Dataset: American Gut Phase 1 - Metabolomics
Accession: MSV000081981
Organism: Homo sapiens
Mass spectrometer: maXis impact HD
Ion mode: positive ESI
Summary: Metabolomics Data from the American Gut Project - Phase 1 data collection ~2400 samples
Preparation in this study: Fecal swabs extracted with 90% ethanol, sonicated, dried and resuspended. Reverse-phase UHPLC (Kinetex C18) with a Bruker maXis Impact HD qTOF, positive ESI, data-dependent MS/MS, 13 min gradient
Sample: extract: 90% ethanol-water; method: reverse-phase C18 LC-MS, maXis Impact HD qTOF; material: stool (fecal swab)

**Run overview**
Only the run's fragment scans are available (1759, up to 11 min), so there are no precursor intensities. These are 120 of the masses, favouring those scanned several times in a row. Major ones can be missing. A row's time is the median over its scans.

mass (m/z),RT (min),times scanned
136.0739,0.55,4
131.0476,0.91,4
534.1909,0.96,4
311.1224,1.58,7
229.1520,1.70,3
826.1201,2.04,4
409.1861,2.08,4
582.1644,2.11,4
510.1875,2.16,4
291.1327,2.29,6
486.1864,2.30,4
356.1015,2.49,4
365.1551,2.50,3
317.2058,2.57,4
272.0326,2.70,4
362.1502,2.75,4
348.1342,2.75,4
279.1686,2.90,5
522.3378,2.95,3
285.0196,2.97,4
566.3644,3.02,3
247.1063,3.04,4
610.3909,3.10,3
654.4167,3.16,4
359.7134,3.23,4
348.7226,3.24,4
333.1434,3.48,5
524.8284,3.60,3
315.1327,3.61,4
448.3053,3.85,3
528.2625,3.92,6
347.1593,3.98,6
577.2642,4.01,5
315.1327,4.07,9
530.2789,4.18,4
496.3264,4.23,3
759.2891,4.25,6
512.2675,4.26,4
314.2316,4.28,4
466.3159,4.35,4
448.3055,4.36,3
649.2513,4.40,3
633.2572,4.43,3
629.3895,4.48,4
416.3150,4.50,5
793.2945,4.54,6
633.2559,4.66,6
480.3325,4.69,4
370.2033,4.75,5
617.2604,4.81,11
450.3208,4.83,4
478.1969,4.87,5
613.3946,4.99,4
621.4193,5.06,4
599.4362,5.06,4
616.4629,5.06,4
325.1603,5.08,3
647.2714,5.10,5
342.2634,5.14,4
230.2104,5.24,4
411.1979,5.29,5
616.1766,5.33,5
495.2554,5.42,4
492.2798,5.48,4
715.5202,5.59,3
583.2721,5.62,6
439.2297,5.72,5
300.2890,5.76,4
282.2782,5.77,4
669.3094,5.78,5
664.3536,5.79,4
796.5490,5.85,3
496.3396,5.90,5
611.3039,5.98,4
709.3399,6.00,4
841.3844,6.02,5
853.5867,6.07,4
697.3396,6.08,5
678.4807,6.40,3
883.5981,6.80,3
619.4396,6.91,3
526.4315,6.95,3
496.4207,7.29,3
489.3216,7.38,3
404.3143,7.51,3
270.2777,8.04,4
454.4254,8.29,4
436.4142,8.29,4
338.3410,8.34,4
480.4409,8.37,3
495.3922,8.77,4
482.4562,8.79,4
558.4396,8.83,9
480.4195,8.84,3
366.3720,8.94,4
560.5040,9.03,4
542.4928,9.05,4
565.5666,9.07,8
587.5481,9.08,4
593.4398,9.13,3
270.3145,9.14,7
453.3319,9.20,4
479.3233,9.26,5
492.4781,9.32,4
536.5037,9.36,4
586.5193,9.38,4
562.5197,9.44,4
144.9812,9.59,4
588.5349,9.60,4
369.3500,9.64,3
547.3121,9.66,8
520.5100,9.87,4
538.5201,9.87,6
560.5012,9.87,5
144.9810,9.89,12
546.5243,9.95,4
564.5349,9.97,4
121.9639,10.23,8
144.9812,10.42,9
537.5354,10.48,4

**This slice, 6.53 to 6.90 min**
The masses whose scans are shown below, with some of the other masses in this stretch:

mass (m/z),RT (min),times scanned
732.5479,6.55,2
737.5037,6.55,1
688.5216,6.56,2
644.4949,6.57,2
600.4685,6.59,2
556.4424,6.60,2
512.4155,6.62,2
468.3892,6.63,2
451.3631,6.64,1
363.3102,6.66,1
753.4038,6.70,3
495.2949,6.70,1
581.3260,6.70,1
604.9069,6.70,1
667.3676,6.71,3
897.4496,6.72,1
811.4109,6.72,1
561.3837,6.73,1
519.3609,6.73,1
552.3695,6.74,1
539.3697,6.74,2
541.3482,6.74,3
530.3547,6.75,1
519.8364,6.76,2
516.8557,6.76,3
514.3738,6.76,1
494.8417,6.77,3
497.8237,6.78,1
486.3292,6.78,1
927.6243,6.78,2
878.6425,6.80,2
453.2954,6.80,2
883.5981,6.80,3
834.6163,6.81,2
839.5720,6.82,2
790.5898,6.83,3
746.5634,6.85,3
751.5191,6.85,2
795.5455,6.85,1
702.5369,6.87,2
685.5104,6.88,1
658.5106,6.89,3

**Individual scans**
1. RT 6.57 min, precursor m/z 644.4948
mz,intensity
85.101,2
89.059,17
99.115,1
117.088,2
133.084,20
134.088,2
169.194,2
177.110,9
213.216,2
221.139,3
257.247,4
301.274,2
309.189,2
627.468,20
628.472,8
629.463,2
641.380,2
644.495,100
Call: Tentatively CCCCCCCCCCCCOCCOCCOCCOCCOCCOCCOCCOCCOCCOCCO or a related isomer (C32H66O11, [M+NH4]+). (p = 0.51).
Peak formulas, by exact mass:
- 85.101 = C6H13+
- 89.059 = C4H9O2+
- 99.115 = C7H15+
- 133.084 = C6H13O3+
- 169.194 = C12H25+
- 177.110 = C8H17O4+
- 257.247 = C16H33O2+
- 301.274 = C18H37O3+
- 309.189 = C14H29O7+
- 627.468 = C32H67O11+ (loss of NH3)
- 644.495 = C32H70NO11+ precursor

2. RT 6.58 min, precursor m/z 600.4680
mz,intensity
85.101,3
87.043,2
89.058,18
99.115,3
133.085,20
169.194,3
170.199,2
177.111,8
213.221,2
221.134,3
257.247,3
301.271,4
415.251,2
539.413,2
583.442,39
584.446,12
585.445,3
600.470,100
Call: Tentatively Polidocanol, CCCCCCCCCCCCOCCOCCOCCOCCOCCOCCOCCOCCOCCO or a related isomer (C30H62O10, [M+NH4]+). (p = 0.56).
Peak formulas, by exact mass:
- 85.101 = C6H13+
- 87.043 = C4H7O2+
- 89.058 = C4H9O2+
- 133.085 = C6H13O3+
- 169.194 = C12H25+
- 177.111 = C8H17O4+
- 213.221 = C14H29O+
- 257.247 = C16H33O2+
- 301.271 = C18H37O3+
- 415.251 = C18H39O10+
- 583.442 = C30H63O10+ (loss of NH3)
- 600.470 = C30H66NO10+ precursor

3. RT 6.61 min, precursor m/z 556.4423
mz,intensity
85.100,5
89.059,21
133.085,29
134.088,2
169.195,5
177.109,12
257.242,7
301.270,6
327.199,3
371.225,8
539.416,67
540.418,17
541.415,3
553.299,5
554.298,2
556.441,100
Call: Tentatively Octaethylene glycol monododecyl ether, CCCCCCCCCCCCOCCOCCOCCOCCOCCOCCOCCOCCO or a related isomer (C28H58O9, [M+NH4]+). (p = 0.63). Class: Organooxygen compounds.
Peak formulas, by exact mass:
- 85.100 = C6H13+
- 89.059 = C4H9O2+
- 133.085 = C6H13O3+
- 169.195 = C12H25+
- 301.270 = C18H37O3+
- 327.199 = C14H31O8+
- 371.225 = C16H35O9+
- 539.416 = C28H59O9+ (loss of NH3)
- 556.441 = C28H62NO9+ precursor

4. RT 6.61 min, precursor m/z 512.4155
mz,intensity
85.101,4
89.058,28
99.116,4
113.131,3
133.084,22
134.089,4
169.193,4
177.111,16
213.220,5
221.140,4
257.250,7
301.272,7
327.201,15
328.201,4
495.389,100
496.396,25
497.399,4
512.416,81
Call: Tentatively Dodecylheptaglycol, CCCCCCCCCCCCOCCOCCOCCOCCOCCOCCOCCO or a related isomer (C26H54O8, [M+NH4]+). (p = 0.69). Class: Organooxygen compounds.
Peak formulas, by exact mass:
- 85.101 = C6H13+
- 89.058 = C4H9O2+
- 99.116 = C7H15+
- 133.084 = C6H13O3+
- 177.111 = C8H17O4+
- 213.220 = C14H29O+
- 327.201 = C14H31O8+
- 495.389 = C26H55O8+ (loss of NH3)
- 512.416 = C26H58NO8+ precursor

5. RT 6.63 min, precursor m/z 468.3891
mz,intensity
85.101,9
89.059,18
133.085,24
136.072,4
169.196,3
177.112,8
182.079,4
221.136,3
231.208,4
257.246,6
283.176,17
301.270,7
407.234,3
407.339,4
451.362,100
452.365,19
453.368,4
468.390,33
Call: Tentatively Hexaethylene glycol monododecyl ether, CCCCCCCCCCCCOCCOCCOCCOCCOCCOCCO or a related isomer (C24H50O7, [M+NH4]+). (p = 0.69).
Peak formulas, by exact mass:
- 85.101 = C6H13+
- 257.246 = C16H33O2+
- 283.176 = C12H27O7+
- 451.362 = C24H51O7+ (loss of NH3)
- 468.390 = C24H54NO7+ precursor

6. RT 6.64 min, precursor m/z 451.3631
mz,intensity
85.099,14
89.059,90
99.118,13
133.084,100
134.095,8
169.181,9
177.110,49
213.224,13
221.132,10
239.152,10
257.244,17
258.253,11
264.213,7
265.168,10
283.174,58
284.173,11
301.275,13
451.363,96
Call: Appears at about the same time as scan 5, and together they fit one molecule, C24H50O7, as [M+NH4]+ there and [M+H]+ here. That would make the ion C24H51O7+.
Peak formulas, by exact mass:
- 257.244 = C16H33O2+
- 283.174 = C12H27O7+
- 301.275 = C18H37O3+
- 451.363 = C24H51O7+ precursor

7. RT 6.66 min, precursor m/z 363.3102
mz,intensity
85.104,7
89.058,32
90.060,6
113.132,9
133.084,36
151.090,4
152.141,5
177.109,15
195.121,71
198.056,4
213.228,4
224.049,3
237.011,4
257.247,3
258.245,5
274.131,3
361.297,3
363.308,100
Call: Likely formula C20H42O5 ([M+H]+, ion C20H43O5+). A better scan would help confirm this. (p = 0.90).
Peak formulas, by exact mass:
- 113.132 = C8H17+
- 195.121 = C8H19O5+
- 257.247 = C16H33O2+
- 363.308 = C20H43O5+ precursor

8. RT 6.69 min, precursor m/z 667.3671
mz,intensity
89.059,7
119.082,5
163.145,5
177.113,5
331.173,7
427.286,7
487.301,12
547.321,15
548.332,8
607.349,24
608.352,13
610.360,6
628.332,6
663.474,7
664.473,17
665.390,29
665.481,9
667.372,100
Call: Neutral losses: C2H4O2 to 607.349, C6H12O6 to 487.301. Small ions: 89.059 C4H9O2+. No confident formula. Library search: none.

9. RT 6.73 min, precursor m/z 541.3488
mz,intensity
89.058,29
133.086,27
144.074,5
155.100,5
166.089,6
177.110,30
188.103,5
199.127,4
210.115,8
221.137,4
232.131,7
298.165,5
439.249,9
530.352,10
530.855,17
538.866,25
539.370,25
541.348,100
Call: Small ions: 144.074 C5H10N3O2+, 89.058 C4H9O2+. No confident formula. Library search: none.

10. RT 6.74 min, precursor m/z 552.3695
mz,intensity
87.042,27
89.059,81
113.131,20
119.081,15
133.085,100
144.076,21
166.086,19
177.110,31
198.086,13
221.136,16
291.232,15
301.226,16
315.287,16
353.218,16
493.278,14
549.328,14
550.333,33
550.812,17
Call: Small ions: 113.131 C8H17+, 89.059 C4H9O2+, 87.042 C4H7O2+. No confident formula. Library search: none.

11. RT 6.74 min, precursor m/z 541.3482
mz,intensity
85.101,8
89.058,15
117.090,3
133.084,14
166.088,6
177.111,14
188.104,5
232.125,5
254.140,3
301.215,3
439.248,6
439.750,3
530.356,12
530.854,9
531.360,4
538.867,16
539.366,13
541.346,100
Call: Small ions: 89.058 C4H9O2+, 85.101 C6H13+. No confident formula. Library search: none.

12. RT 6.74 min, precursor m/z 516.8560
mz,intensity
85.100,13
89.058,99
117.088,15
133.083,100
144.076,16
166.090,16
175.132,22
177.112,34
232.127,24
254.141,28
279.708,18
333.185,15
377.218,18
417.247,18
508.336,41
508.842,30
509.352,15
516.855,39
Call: Small ions: 89.058 C4H9O2+, 85.100 C6H13+. No confident formula. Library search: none.

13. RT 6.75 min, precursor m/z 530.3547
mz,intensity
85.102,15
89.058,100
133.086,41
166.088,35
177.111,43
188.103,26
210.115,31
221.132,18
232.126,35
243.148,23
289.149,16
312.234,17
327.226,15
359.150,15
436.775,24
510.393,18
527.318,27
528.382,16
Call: Small ions: 89.058 C4H9O2+, 85.102 C6H13+. No confident formula. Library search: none.

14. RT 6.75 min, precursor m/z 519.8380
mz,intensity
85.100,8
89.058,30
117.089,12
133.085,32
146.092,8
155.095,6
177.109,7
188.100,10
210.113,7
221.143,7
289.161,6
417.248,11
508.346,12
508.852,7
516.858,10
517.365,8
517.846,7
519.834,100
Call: Small ions: 89.058 C4H9O2+, 85.100 C6H13+. No confident formula. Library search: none.

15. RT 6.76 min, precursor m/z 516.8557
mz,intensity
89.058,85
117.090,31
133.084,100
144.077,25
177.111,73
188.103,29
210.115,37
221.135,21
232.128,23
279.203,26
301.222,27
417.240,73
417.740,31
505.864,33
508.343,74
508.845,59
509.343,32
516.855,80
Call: Small ions: 89.058 C4H9O2+. No confident formula. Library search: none.

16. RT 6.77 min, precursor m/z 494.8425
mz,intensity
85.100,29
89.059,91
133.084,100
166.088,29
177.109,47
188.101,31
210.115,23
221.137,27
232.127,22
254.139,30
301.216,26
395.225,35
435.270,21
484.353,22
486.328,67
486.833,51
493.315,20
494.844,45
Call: Small ions: 89.059 C4H9O2+, 85.100 C6H13+. No confident formula. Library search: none.

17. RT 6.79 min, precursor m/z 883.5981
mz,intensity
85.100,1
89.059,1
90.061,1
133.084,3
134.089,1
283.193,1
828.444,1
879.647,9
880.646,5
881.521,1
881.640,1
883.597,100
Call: Ion formula probably C43H88NaO16+. Another ion of the same compound would help confirm this.

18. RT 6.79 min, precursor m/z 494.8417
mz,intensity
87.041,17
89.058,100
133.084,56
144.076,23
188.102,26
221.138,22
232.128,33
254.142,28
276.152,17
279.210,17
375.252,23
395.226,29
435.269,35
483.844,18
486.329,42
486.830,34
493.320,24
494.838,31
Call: Small ions: 89.058 C4H9O2+. No confident formula. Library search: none.

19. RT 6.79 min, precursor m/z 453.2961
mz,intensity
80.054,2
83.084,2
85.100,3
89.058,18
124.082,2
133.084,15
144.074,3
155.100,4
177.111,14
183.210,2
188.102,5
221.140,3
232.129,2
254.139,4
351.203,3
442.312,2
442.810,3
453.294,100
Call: Small ions: 89.058 C4H9O2+, 85.100 C6H13+, 83.084 C6H11+. No confident formula. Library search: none.

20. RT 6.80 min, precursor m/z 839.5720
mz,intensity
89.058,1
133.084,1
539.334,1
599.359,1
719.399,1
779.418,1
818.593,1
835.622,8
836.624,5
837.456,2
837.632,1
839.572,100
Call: Ion formula probably C41H84NaO15+. Another ion of the same compound would help confirm this.

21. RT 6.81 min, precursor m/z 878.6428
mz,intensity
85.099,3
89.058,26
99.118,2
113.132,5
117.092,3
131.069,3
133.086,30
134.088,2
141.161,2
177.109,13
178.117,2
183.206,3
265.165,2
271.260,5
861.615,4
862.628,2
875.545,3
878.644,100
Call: Ion formula probably C43H92NO16+. (p = 0.71).
Candidates for C43H88O16 [M+NH4]+, with the chance of each:
- 36% CCCCCCCCCCCCCOCCOCCOCCOCCOCCOCCOCCOCCOCCOCCOCCOCCOCCOCCOCCO
- 7% CC(C)CCCCCCCCCCOCCOCCOCCOCCOCCOCCOCCOCCOCCOCCOCCOCCOCCOCCOCCO
- 57% not listed
Peak formulas, by exact mass:
- 85.099 = C6H13+
- 89.058 = C4H9O2+
- 99.118 = C7H15+
- 113.132 = C8H17+
- 117.092 = C6H13O2+
- 131.069 = C6H11O3+
- 133.086 = C6H13O3+
- 271.260 = C17H35O2+
- 861.615 = C43H89O16+ (loss of NH3)
- 878.644 = C43H92NO16+ precursor

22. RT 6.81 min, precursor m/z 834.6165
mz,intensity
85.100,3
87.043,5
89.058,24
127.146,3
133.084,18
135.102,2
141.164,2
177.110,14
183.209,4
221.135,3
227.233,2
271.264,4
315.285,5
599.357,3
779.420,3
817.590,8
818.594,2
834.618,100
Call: Tentatively CCCCCCCCCCCCCOCCOCCOCCOCCOCCOCCOCCOCCOCCOCCOCCOCCOCCOCCO or a related isomer (C41H84O15, [M+NH4]+). (p = 0.50).
Candidates for C41H84O15 [M+NH4]+, with the chance of each:
- 37% CCCCCCCCCCCCCOCCOCCOCCOCCOCCOCCOCCOCCOCCOCCOCCOCCOCCOCCO
- 5% CC(C)CCCCCCCCCCOCCOCCOCCOCCOCCOCCOCCOCCOCCOCCOCCOCCOCCOCCO
- 58% not listed
Peak formulas, by exact mass:
- 85.100 = C6H13+
- 87.043 = C4H7O2+
- 89.058 = C4H9O2+
- 133.084 = C6H13O3+
- 135.102 = C6H15O3+
- 141.164 = C10H21+
- 177.110 = C8H17O4+
- 183.209 = C13H27+
- 271.264 = C17H35O2+
- 315.285 = C19H39O3+
- 817.590 = C41H85O15+ (loss of NH3)
- 834.618 = C41H88NO15+ precursor

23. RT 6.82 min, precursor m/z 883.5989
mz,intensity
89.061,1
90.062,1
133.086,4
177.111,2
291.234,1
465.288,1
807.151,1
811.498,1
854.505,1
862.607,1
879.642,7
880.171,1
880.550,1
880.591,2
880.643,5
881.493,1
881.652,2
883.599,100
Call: Ion formula probably C43H88NaO16+. Another ion of the same compound would help confirm this.

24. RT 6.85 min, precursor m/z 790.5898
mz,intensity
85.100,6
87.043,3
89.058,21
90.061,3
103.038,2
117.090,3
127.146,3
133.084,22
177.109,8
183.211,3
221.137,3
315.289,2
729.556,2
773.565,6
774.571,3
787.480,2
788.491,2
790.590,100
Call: Likely formula C39H80O14 ([M+NH4]+, ion C39H84NO14+). (p = 0.88).
Candidates for C39H80O14 [M+NH4]+, with the chance of each:
- 37% CCCCCCCCCCCCCOCCOCCOCCOCCOCCOCCOCCOCCOCCOCCOCCOCCOCCO
- 6% CC(C)CCCCCCCCCCOCCOCCOCCOCCOCCOCCOCCOCCOCCOCCOCCOCCOCCO
- 57% not listed
Peak formulas, by exact mass:
- 85.100 = C6H13+
- 87.043 = C4H7O2+
- 89.058 = C4H9O2+
- 103.038 = C4H7O3+
- 117.090 = C6H13O2+
- 127.146 = C9H19+
- 183.211 = C13H27+
- 221.137 = C10H21O5+
- 315.289 = C19H39O3+
- 773.565 = C39H81O14+ (loss of NH3)
- 790.590 = C39H84NO14+ precursor

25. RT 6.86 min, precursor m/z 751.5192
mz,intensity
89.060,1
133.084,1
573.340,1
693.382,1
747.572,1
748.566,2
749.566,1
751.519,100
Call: Composition C37H76NaO13+; not identified further. Another ion of the same compound would help confirm this.

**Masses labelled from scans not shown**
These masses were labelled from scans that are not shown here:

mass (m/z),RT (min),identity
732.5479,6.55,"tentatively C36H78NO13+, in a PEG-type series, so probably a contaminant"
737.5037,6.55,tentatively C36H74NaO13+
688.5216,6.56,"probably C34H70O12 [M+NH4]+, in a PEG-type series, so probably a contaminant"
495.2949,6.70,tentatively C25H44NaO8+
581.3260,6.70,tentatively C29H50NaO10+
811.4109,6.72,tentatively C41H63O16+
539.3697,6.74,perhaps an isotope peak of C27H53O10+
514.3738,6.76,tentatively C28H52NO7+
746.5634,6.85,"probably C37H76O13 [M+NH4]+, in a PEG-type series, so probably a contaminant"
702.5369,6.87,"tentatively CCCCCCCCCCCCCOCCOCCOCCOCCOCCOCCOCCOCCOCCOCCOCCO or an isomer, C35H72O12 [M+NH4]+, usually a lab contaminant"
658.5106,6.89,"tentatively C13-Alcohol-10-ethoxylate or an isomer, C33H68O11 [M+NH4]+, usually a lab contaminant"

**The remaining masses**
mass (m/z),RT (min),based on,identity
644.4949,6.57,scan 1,"tentatively CCCCCCCCCCCCOCCOCCOCCOCCOCCOCCOCCOCCOCCOCCO or an isomer, C32H66O11 [M+NH4]+, usually a lab contaminant"
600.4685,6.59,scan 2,"tentatively Polidocanol or an isomer, C30H62O10 [M+NH4]+, usually a lab contaminant"
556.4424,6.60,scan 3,"tentatively Octaethylene glycol monododecyl ether or an isomer, C28H58O9 [M+NH4]+, usually a lab contaminant"
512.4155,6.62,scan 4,"tentatively Dodecylheptaglycol or an isomer, C26H54O8 [M+NH4]+, usually a lab contaminant"
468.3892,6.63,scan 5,"tentatively Hexaethylene glycol monododecyl ether or an isomer, C24H50O7 [M+NH4]+, usually a lab contaminant"
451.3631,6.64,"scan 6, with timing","probably [M+H]+ of the molecule that gives 468.3892 (tentatively Hexaethylene glycol monododecyl ether or an isomer), usually a lab contaminant"
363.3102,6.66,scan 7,probably C20H42O5 [M+H]+
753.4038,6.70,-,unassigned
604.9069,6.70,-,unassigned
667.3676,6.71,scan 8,unassigned
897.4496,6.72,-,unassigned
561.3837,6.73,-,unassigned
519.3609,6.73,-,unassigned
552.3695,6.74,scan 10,unassigned
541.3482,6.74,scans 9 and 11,unassigned
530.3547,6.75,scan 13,unassigned
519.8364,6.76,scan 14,unassigned
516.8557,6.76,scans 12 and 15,unassigned
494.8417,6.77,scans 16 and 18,unassigned
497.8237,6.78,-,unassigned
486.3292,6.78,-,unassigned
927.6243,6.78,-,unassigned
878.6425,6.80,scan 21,"tentatively C43H92NO16+, in a PEG-type series, so probably a contaminant"
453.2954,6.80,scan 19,unassigned
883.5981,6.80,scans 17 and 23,tentatively C43H88NaO16+
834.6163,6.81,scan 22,"tentatively CCCCCCCCCCCCCOCCOCCOCCOCCOCCOCCOCCOCCOCCOCCOCCOCCOCCOCCO or an isomer, C41H84O15 [M+NH4]+, usually a lab contaminant"
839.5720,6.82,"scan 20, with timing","probably [M+Na]+ of the molecule that gives 834.6163 (C41H84O15), usually a lab contaminant"
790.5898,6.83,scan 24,"probably C39H80O14 [M+NH4]+, in a PEG-type series, so probably a contaminant"
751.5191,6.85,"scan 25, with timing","probably [M+Na]+ of the molecule that gives 746.5634 (C37H76O13), in a PEG-type series, so probably a contaminant"
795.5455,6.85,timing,"probably [M+Na]+ of the molecule that gives 790.5898 (C39H80O14), in a PEG-type series, so probably a contaminant"
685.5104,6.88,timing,"probably [M+H]+ of the molecule that gives 702.5369 (C35H72O12), usually a lab contaminant"

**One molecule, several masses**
- At 6.63 min, 2 masses probably come from one molecule, tentatively Hexaethylene glycol monododecyl ether or an isomer (C24H50O7), usually a lab contaminant: 468.3892 [M+NH4]+ and 451.3631 [M+H]+.
- At 6.81 min, 2 masses probably come from one molecule, tentatively CCCCCCCCCCCCCOCCOCCOCCOCCOCCOCCOCCOCCOCCOCCOCCOCCOCCOCCO or an isomer (C41H84O15), usually a lab contaminant: 834.6163 [M+NH4]+ and 839.5720 [M+Na]+.
- At 6.83 min, 2 masses probably come from one molecule, C39H80O14, in a PEG-type series, so probably a contaminant: 790.5898 [M+NH4]+ and 795.5455 [M+Na]+.
- At 6.85 min, 2 masses probably come from one molecule, C37H76O13, in a PEG-type series, so probably a contaminant: 746.5634 [M+NH4]+ and 751.5191 [M+Na]+.
- At 6.87 min, 2 masses probably come from one molecule, tentatively CCCCCCCCCCCCCOCCOCCOCCOCCOCCOCCOCCOCCOCCOCCOCCO or an isomer (C35H72O12), usually a lab contaminant: 702.5369 [M+NH4]+ and 685.5104 [M+H]+.